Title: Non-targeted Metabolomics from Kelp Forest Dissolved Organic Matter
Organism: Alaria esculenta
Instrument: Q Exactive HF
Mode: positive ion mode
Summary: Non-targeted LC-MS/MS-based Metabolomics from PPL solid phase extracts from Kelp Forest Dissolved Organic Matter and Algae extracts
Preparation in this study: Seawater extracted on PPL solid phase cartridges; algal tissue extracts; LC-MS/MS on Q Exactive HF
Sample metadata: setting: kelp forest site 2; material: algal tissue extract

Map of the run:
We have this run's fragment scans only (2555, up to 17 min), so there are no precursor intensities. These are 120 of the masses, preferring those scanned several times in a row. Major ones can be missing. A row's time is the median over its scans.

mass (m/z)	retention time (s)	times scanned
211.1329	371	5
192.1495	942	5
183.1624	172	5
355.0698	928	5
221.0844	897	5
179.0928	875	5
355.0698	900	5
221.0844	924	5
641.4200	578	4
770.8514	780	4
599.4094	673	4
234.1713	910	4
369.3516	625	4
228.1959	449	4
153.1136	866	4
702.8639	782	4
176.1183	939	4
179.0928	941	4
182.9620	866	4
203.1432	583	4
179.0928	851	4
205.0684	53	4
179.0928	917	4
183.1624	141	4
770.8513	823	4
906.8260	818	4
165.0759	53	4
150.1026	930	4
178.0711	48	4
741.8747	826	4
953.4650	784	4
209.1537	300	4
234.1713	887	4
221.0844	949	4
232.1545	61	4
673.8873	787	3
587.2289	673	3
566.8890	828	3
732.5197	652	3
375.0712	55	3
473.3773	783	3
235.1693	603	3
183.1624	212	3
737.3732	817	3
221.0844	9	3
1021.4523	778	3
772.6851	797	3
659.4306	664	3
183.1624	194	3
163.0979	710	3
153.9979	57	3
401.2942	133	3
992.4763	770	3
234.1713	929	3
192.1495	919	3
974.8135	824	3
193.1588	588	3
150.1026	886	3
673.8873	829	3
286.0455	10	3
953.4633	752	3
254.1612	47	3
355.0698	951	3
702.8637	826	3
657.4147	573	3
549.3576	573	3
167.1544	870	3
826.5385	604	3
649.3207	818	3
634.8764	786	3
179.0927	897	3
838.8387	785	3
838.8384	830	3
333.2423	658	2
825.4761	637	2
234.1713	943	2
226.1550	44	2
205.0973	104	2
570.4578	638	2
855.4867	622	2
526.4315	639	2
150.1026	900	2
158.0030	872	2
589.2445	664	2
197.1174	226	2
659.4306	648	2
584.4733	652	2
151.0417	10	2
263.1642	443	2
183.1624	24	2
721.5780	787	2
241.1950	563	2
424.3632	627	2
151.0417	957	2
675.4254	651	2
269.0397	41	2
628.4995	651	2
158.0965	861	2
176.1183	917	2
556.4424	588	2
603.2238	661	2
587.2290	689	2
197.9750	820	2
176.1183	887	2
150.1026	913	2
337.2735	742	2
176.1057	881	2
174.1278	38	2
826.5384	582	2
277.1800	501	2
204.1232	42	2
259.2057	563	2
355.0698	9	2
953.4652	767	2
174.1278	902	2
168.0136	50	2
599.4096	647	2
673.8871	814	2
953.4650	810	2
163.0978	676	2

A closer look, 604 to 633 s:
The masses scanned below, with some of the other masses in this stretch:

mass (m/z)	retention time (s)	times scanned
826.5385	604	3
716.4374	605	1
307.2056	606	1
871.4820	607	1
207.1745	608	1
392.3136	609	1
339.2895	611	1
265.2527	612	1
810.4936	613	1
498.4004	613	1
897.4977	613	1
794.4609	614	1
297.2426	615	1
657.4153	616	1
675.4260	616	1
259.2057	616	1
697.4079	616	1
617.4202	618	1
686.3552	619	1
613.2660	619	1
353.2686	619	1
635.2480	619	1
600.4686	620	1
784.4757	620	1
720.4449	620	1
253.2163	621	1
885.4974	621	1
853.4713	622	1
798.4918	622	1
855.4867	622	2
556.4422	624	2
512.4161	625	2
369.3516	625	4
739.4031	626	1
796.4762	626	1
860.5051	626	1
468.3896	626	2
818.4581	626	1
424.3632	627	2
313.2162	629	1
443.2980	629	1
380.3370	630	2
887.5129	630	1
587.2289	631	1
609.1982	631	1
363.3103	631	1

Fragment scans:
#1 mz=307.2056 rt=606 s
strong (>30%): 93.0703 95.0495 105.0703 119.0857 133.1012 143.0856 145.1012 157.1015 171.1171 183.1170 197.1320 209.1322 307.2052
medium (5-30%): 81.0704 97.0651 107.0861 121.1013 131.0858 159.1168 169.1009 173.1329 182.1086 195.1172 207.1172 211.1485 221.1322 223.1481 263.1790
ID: Tentative composition C22H27O+. Estimated probability 0.81.
Assigned peaks:
81.0704 = C6H9+
93.0703 = C7H9+
95.0495 = C6H7O+
97.0651 = C6H9O+
105.0703 = C8H9+
107.0861 = C8H11+
119.0857 = C9H11+ (C13H16O lost)
121.1013 = C9H13+ (C13H14O lost)
131.0858 = C10H11+ (C12H16O lost)
133.1012 = C10H13+ (C12H14O lost)
143.0856 = C11H11+ (C11H16O lost)
145.1012 = C11H13+ (C11H14O lost)
157.1015 = C12H13+ (C10H14O lost)
159.1168 = C12H15+ (C10H12O lost)
169.1009 = C13H13+ (C9H14O lost)
171.1171 = C13H15+ (C9H12O lost)
173.1329 = C13H17+ (C9H10O lost)
182.1086 = C14H14+•
183.1170 = C14H15+ (C8H12O lost)
195.1172 = C15H15+ (C7H12O lost)
207.1172 = C16H15+ (C6H12O lost)
209.1322 = C16H17+ (C6H10O lost)
211.1485 = C16H19+ (C6H8O lost)
221.1322 = C17H17+ (C5H10O lost)
223.1481 = C17H19+ (C5H8O lost)
307.2052 = C22H27O+ (precursor)

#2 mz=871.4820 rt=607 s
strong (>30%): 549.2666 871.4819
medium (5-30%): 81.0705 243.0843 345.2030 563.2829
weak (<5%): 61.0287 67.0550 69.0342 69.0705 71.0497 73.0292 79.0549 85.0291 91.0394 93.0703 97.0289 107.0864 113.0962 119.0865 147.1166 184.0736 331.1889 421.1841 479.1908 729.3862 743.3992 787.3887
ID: Tentative composition C46H72NaO14+. Estimated probability 0.67.
Assigned peaks:
61.0287 = C2H5O2+
67.0550 = C5H7+
69.0342 = C4H5O+
69.0705 = C5H9+
71.0497 = C4H7O+
73.0292 = C3H5O2+
79.0549 = C6H7+
81.0705 = C6H9+
85.0291 = C4H5O2+
91.0394 = C3H7O3+
93.0703 = C7H9+
97.0289 = C5H5O2+
107.0864 = C8H11+
113.0962 = C7H13O+
119.0865 = C9H11+
147.1166 = C11H15+
243.0843 = C9H16NaO6+
331.1889 = C18H28NaO4+
421.1841 = C20H30NaO8+
479.1908 = C22H32NaO10+
563.2829 = C28H44NaO10+
743.3992 = C39H60NaO12+ (C7H12O2 lost)
787.3887 = C40H60NaO14+ (C6H12 lost)
871.4819 = C46H72NaO14+ (precursor)

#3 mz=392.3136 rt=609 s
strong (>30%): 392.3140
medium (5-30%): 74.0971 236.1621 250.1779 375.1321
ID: Composition C22H43NNaO3+; not identified further. Another ion of the same compound would help confirm this. Estimated probability 0.93.
Assigned peaks:
74.0971 = C4H12N+
236.1621 = C12H23NNaO2+ (C10H20O lost)
250.1779 = C13H25NNaO2+ (C9H18O lost)
392.3140 = C22H43NNaO3+ (precursor)

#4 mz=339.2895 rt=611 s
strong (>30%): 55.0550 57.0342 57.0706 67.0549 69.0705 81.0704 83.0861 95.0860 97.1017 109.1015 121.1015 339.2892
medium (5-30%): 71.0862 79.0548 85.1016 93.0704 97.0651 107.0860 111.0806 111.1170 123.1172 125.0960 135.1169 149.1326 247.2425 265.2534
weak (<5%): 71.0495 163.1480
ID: C21H39O3+; most likely C21H40O4 as [M+H-H2O]+. No structure assigned. Estimated probability 0.98. Likely class: Glycerolipids.
Assigned peaks:
55.0550 = C4H7+
57.0342 = C3H5O+
57.0706 = C4H9+
67.0549 = C5H7+
69.0705 = C5H9+
71.0495 = C4H7O+
71.0862 = C5H11+
79.0548 = C6H7+
81.0704 = C6H9+
83.0861 = C6H11+
85.1016 = C6H13+
93.0704 = C7H9+
95.0860 = C7H11+
97.0651 = C6H9O+
97.1017 = C7H13+
107.0860 = C8H11+
109.1015 = C8H13+
111.0806 = C7H11O+
111.1170 = C8H15+
121.1015 = C9H13+
123.1172 = C9H15+
125.0960 = C8H13O+
135.1169 = C10H15+
149.1326 = C11H17+ (C10H22O3 lost)
163.1480 = C12H19+ (C9H20O3 lost)
247.2425 = C18H31+ (C3H8O3 lost)
265.2534 = C18H33O+ (C3H6O2 lost)
339.2892 = C21H39O3+ (precursor)

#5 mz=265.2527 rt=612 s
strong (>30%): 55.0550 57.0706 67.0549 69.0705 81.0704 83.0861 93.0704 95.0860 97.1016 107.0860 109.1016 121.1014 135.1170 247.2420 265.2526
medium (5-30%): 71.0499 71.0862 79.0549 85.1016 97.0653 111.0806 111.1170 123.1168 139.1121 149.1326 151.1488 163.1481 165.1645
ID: FA 18:1, C18H34O2, [M+H-H2O]+ (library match). The chain is known only by its carbons and double bonds.
Assigned peaks:
55.0550 = C4H7+
57.0706 = C4H9+
67.0549 = C5H7+ (C13H26O lost)
69.0705 = C5H9+ (C13H24O lost)
71.0499 = C4H7O+ (C14H26 lost)
71.0862 = C5H11+ (C13H22O lost)
79.0549 = C6H7+ (C12H26O lost)
81.0704 = C6H9+ (C12H24O lost)
83.0861 = C6H11+ (C12H22O lost)
85.1016 = C6H13+ (C12H20O lost)
93.0704 = C7H9+ (C11H24O lost)
95.0860 = C7H11+ (C11H22O lost)
97.0653 = C6H9O+ (C12H24 lost)
97.1016 = C7H13+ (C11H20O lost)
107.0860 = C8H11+ (C10H22O lost)
109.1016 = C8H13+ (C10H20O lost)
111.0806 = C7H11O+ (C11H22 lost)
111.1170 = C8H15+ (C10H18O lost)
121.1014 = C9H13+ (C9H20O lost)
123.1168 = C9H15+ (C9H18O lost)
135.1170 = C10H15+ (C8H18O lost)
139.1121 = C9H15O+ (C9H18 lost)
149.1326 = C11H17+ (C7H16O lost)
151.1488 = C11H19+ (C7H14O lost)
163.1481 = C12H19+ (C6H14O lost)
165.1645 = C12H21+ (C6H12O lost)
247.2420 = C18H31+ (H2O lost)
265.2526 = C18H33O+ (precursor)

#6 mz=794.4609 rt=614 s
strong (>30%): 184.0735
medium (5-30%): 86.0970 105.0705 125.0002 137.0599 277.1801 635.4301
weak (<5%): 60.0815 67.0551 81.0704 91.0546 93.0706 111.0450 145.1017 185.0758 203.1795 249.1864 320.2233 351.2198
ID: A weak lead: PS 36:7;O, C42H68NO11P, [M+H]+. Estimated probability 0.54.
Assigned peaks:
81.0704 = C6H9+
86.0970 = C5H12N+
105.0705 = C8H9+
111.0450 = C6H7O2+
125.0002 = C2H6O4P+
137.0599 = C8H9O2+
184.0735 = C5H15NO4P+
277.1801 = C17H25O3+
635.4301 = C33H64O9P+ (C9H5NO2 lost)

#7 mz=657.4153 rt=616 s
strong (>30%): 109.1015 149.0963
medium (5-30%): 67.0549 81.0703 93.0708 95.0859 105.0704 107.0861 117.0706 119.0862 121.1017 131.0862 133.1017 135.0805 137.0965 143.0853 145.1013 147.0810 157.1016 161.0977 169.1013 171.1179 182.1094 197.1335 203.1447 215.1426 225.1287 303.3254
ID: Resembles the [M+H]+ spectrum of Fucoxanthin (CC(=O)OC1CC(C)(C)C(=C=CC(C)=CC=CC(C)=CC=CC=C(C)C=CC=C(C)C(=O)CC23OC2(C)CC(O)CC3(C)C)C(C)(O)C1, m/z 659.4306); the precursor differs by -H2. Ion C42H57O6+, neutral C42H56O6. Probably two fewer hydrogens (one more ring or double bond); the site is not known. Treat the relationship as a lead only.
Assigned peaks:
67.0549 = C5H7+
81.0703 = C6H9+
93.0708 = C7H9+
95.0859 = C7H11+
105.0704 = C8H9+
107.0861 = C8H11+
109.1015 = C8H13+
117.0706 = C9H9+
119.0862 = C9H11+
121.1017 = C9H13+
131.0862 = C10H11+
133.1017 = C10H13+
135.0805 = C9H11O+
137.0965 = C9H13O+
143.0853 = C11H11+
145.1013 = C11H13+
147.0810 = C10H11O+
149.0963 = C10H13O+
157.1016 = C12H13+
169.1013 = C13H13+
171.1179 = C13H15+
197.1335 = C15H17+

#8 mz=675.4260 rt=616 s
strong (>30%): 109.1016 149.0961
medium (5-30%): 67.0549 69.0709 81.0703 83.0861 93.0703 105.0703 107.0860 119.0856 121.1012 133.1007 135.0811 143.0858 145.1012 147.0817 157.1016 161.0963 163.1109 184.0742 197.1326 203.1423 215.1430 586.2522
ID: [M+H]+ of C42H58O7; a weak lead is CC(=O)OC1CC(C)(C)C(=C=CC(=CC=CC(C)=CC=CC=C(C)C=CC=C(C)C(=O)CC23OC2(C)CC(O)CC3(C)C)CO)C(C)(O)C1 or something close to it. Estimated probability 0.52.
Possible structures for C42H58O7 [M+H]+ (probability):
0.26 CC(=O)OC1CC(C)(C)C(=C=CC(=CC=CC(C)=CC=CC=C(C)C=CC=C(C)C(=O)CC23OC2(C)CC(O)CC3(C)C)CO)C(C)(O)C1
0.04 CC(=O)OC1CC(C)(C)C(=C2OC2C(C)=CC=CC(C)=CC=CC=C(C)C=CC=C(C)C(=O)CC23OC2(C)CC(O)CC3(C)C)C(C)(O)C1
0.70 other
Assigned peaks:
67.0549 = C5H7+
69.0709 = C5H9+
81.0703 = C6H9+
83.0861 = C6H11+
93.0703 = C7H9+
105.0703 = C8H9+
107.0860 = C8H11+
109.1016 = C8H13+
119.0856 = C9H11+
121.1012 = C9H13+
133.1007 = C10H13+
135.0811 = C9H11O+
143.0858 = C11H11+
145.1012 = C11H13+
147.0817 = C10H11O+
149.0961 = C10H13O+
157.1016 = C12H13+
161.0963 = C11H13O+
197.1326 = C15H17+
215.1430 = C15H19O+

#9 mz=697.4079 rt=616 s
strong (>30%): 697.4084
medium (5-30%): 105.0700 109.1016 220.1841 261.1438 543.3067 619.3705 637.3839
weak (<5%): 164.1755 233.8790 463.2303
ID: Comes out with scan 8, and together they fit one molecule, C42H58O7, as [M+H]+ there and [M+Na]+ here. So this ion is probably C42H58NaO7+.

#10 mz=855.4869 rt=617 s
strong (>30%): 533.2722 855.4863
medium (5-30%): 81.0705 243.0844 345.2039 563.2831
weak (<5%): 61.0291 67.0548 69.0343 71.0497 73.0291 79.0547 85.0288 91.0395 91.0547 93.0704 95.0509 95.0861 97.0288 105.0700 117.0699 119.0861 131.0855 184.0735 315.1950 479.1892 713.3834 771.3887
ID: Small ions: 131.0855 C10H11+, 119.0861 C9H11+, 117.0699 C9H9+, 105.0700 C8H9+, 97.0288 C5H5O2+, 95.0861 C7H11+, 93.0704 C7H9+, 91.0547 C7H7+, 91.0395 C3H7O3+, 85.0288 C4H5O2+, 81.0705 C6H9+, 79.0547 C6H7+, 73.0291 C3H5O2+, 71.0497 C4H7O+, 67.0548 C5H7+, 61.0291 C2H5O2+. No confident formula. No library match.

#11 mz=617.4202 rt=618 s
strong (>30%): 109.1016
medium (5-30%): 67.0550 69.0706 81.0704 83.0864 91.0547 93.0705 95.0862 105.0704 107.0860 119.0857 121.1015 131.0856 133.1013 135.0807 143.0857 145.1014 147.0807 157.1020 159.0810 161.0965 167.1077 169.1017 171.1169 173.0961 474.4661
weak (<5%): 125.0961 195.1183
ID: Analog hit: Fucoxanthin | CC(=O)OC1CC(C)(C)C(=C=CC(C)=CC=CC(C)=CC=CC=C(C)C=CC=C(C)C(=O)CC23OC2(C)CC(O)CC3(C)C)C(C)(O)C1 | [M+H]+ | delta -42.0106 | -C2H2O. Ion C40H57O5+, neutral C40H56O5. Probably an acetyl group removed; the site is not known. The formula is firmer than the structure.
Assigned peaks:
67.0550 = C5H7+
81.0704 = C6H9+
83.0864 = C6H11+
91.0547 = C7H7+
93.0705 = C7H9+
95.0862 = C7H11+
105.0704 = C8H9+
107.0860 = C8H11+
109.1016 = C8H13+
119.0857 = C9H11+
121.1015 = C9H13+
131.0856 = C10H11+
133.1013 = C10H13+
135.0807 = C9H11O+
143.0857 = C11H11+
145.1014 = C11H13+
147.0807 = C10H11O+
157.1020 = C12H13+
159.0810 = C11H11O+
161.0965 = C11H13O+
169.1017 = C13H13+
171.1169 = C13H15+
173.0961 = C12H13O+
195.1183 = C15H15+

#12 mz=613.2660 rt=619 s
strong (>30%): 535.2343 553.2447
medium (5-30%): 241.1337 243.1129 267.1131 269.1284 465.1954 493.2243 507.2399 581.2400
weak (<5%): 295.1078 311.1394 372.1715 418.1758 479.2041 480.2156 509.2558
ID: C34H37N4O7+; most likely C34H36N4O7 as [M+H]+. No structure assigned. Estimated probability 0.89.
Assigned peaks:
241.1337 = C15H17N2O+
243.1129 = C14H15N2O2+
267.1131 = C16H15N2O2+
269.1284 = C16H17N2O2+
295.1078 = C17H15N2O3+
311.1394 = C18H19N2O3+
535.2343 = C32H31N4O4+ (C2H6O3 lost)
553.2447 = C32H33N4O5+ (C2H4O2 lost)
581.2400 = C33H33N4O6+ (CH4O lost)

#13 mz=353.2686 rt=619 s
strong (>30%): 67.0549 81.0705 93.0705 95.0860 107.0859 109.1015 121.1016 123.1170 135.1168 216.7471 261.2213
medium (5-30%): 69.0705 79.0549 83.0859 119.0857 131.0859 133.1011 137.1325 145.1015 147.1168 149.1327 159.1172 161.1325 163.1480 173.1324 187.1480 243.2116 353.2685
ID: [M+H]+ of MG 18:3, C21H36O4. Estimated probability 0.93.
Assigned peaks:
67.0549 = C5H7+
69.0705 = C5H9+
79.0549 = C6H7+
81.0705 = C6H9+
83.0859 = C6H11+
93.0705 = C7H9+
95.0860 = C7H11+
107.0859 = C8H11+
109.1015 = C8H13+
119.0857 = C9H11+
121.1016 = C9H13+
123.1170 = C9H15+
131.0859 = C10H11+
133.1011 = C10H13+
135.1168 = C10H15+
137.1325 = C10H17+
145.1015 = C11H13+
147.1168 = C11H15+
149.1327 = C11H17+
159.1172 = C12H15+
161.1325 = C12H17+ (C9H20O4 lost)
163.1480 = C12H19+ (C9H18O4 lost)
173.1324 = C13H17+
187.1480 = C14H19+
243.2116 = C18H27+
261.2213 = C18H29O+ (C3H8O3 lost)
353.2685 = C21H37O4+ (precursor)

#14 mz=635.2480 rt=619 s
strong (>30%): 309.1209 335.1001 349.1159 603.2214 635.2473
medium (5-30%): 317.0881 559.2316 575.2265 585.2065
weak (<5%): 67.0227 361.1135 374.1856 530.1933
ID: Comes out with scan 12, and the two masses fit one molecule, C34H36N4O7, as [M+H]+ there and [M+Na]+ here. That would make the ion C34H36N4NaO7+.
Assigned peaks:
309.1209 = C13H17N4O5+
335.1001 = C14H15N4O6+
349.1159 = C15H17N4O6+
361.1135 = C14H18N4NaO6+
530.1933 = C29H28N3O7+ (C5H8NNa lost)
635.2473 = C34H36N4NaO7+ (precursor)

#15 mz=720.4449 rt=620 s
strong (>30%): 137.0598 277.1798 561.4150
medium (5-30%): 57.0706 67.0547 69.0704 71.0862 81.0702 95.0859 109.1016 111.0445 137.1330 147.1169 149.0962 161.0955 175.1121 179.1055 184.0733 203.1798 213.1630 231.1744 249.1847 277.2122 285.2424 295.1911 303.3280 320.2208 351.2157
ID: Small ions: 149.0962 C10H13O+, 147.1169 C11H15+, 137.1330 C10H17+, 111.0445 C6H7O2+, 109.1016 C8H13+, 95.0859 C7H11+, 81.0702 C6H9+, 69.0704 C5H9+, 67.0547 C5H7+. No confident formula. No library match.

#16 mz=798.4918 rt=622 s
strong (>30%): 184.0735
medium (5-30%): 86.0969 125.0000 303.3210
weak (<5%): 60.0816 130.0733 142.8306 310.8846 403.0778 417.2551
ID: Tentative composition C42H73NO11P+. Estimated probability 0.76. Likely class: Glycerophospholipids.
Assigned peaks:
60.0816 = C3H10N+
86.0969 = C5H12N+
125.0000 = C2H6O4P+
184.0735 = C5H15NO4P+

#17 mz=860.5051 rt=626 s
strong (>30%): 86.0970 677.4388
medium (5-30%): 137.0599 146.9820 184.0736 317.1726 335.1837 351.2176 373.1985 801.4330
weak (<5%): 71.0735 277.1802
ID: Losses from the precursor: C3H9N to 801.4330. Small ions: 86.0970 C5H12N+. No confident formula. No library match.

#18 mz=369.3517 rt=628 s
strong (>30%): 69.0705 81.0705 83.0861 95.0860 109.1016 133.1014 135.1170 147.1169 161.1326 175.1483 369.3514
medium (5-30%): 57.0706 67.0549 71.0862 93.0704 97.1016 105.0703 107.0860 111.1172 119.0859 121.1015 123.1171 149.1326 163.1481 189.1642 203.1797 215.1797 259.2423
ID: Composition C27H45+; not identified further. Estimated probability 1.00.
Assigned peaks:
57.0706 = C4H9+
67.0549 = C5H7+
69.0705 = C5H9+
71.0862 = C5H11+
81.0705 = C6H9+
83.0861 = C6H11+
93.0704 = C7H9+
95.0860 = C7H11+
97.1016 = C7H13+
105.0703 = C8H9+
107.0860 = C8H11+
109.1016 = C8H13+
111.1172 = C8H15+
119.0859 = C9H11+
121.1015 = C9H13+
123.1171 = C9H15+
133.1014 = C10H13+
135.1170 = C10H15+
147.1169 = C11H15+
149.1326 = C11H17+
161.1326 = C12H17+
163.1481 = C12H19+
175.1483 = C13H19+ (C14H26 lost)
189.1642 = C14H21+ (C13H24 lost)
203.1797 = C15H23+ (C12H22 lost)
215.1797 = C16H23+ (C11H22 lost)
259.2423 = C19H31+ (C8H14 lost)
369.3514 = C27H45+ (precursor)

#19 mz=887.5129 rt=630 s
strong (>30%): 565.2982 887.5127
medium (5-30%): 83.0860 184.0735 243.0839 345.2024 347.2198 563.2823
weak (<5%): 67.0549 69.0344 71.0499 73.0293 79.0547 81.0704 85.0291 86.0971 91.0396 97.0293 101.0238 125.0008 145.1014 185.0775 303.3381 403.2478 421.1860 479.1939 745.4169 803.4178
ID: Small ions: 145.1014 C11H13+, 101.0238 C4H5O3+, 91.0396 C3H7O3+, 86.0971 C5H12N+, 85.0291 C4H5O2+, 83.0860 C6H11+, 81.0704 C6H9+, 79.0547 C6H7+, 67.0549 C5H7+. No confident formula. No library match.

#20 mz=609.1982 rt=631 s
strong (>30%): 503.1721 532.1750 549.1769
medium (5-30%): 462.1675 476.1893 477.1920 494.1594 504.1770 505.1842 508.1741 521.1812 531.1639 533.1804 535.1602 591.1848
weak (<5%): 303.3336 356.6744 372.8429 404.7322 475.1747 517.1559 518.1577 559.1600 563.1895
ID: Best formula C23H26F2N10O8 as [M+H]+; not identified further.
Assigned peaks:
476.1893 = C20H26N7O7+ (C3HF2N3O lost)
518.1577 = C17H22F2N9O8+ (C6H5N lost)
532.1750 = C21H22F2N10O5+•
535.1602 = C23H20FN10O5+
549.1769 = C21H23F2N10O6+ (C2H4O2 lost)

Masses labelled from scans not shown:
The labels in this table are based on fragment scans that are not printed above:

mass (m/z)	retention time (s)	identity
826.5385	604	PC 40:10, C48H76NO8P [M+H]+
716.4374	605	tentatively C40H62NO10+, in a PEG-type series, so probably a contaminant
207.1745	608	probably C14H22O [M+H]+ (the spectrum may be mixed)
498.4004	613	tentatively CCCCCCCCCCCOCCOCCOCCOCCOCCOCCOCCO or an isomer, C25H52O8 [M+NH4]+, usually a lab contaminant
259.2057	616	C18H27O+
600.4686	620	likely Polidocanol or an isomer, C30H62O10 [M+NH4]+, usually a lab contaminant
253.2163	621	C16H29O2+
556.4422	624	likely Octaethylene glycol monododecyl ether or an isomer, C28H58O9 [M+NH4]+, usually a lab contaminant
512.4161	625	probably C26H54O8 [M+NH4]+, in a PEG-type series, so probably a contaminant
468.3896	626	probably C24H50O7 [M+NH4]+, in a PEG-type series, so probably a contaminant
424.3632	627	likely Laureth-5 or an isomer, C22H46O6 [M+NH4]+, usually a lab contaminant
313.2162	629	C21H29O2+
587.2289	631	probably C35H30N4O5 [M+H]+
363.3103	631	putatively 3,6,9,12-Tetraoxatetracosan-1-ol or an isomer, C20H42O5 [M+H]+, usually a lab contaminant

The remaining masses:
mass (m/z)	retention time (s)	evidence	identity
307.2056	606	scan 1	tentatively C22H27O+
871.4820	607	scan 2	tentatively C46H72NaO14+
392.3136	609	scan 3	probably C22H43NNaO3+
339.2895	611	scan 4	probably C21H40O4 [M+H-H2O]+
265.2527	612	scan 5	putatively FA 18:1, C18H34O2 [M+H-H2O]+
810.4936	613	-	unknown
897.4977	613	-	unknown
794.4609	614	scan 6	tentatively PS 36:7;O, C42H68NO11P [M+H]+
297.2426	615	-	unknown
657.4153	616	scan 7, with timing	probably [M+H-H2O]+ of the molecule that gives 675.4260 (C42H58O7)
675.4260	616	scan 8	tentatively CC(=O)OC1CC(C)(C)C(=C=CC(=CC=CC(C)=CC=CC=C(C)C=CC=C(C)C(=O)CC23OC2(C)CC(O)CC3(C)C)CO)C(C)(O)C1 or an isomer, C42H58O7 [M+H]+
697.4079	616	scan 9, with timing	probably [M+Na]+ of the molecule that gives 675.4260 (C42H58O7)
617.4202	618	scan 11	probably C40H56O5 [M+H]+
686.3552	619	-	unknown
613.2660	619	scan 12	probably C34H36N4O7 [M+H]+
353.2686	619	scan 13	MG 18:3, C21H36O4 [M+H]+
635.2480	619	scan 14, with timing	probably [M+Na]+ of the molecule that gives 613.2660 (C34H36N4O7)
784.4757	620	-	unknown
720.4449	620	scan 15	unknown
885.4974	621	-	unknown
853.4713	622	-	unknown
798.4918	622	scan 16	tentatively C42H73NO11P+
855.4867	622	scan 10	unknown
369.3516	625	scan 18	C27H45+
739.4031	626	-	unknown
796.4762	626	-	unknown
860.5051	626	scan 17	unknown
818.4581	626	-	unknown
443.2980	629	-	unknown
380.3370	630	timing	probably [M+NH4]+ of the molecule that gives 363.3103 (putatively 3,6,9,12-Tetraoxatetracosan-1-ol or an isomer), usually a lab contaminant
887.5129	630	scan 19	unknown
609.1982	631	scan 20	probably C23H26F2N10O8 [M+H]+

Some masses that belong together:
- At 616 s, 3 masses probably come from one molecule, tentatively CC(=O)OC1CC(C)(C)C(=C=CC(=CC=CC(C)=CC=CC=C(C)C=CC=C(C)C(=O)CC23OC2(C)CC(O)CC3(C)C)CO)C(C)(O)C1 or an isomer (C42H58O7): 675.4260 [M+H]+, 697.4079 [M+Na]+ and 657.4153 [M+H-H2O]+.
- At 619 s, 2 masses probably come from one molecule, C34H36N4O7: 613.2660 [M+H]+ and 635.2480 [M+Na]+.
- At 631 s, 2 masses probably come from one molecule, putatively 3,6,9,12-Tetraoxatetracosan-1-ol or an isomer (C20H42O5), usually a lab contaminant: 363.3103 [M+H]+ and 380.3370 [M+NH4]+.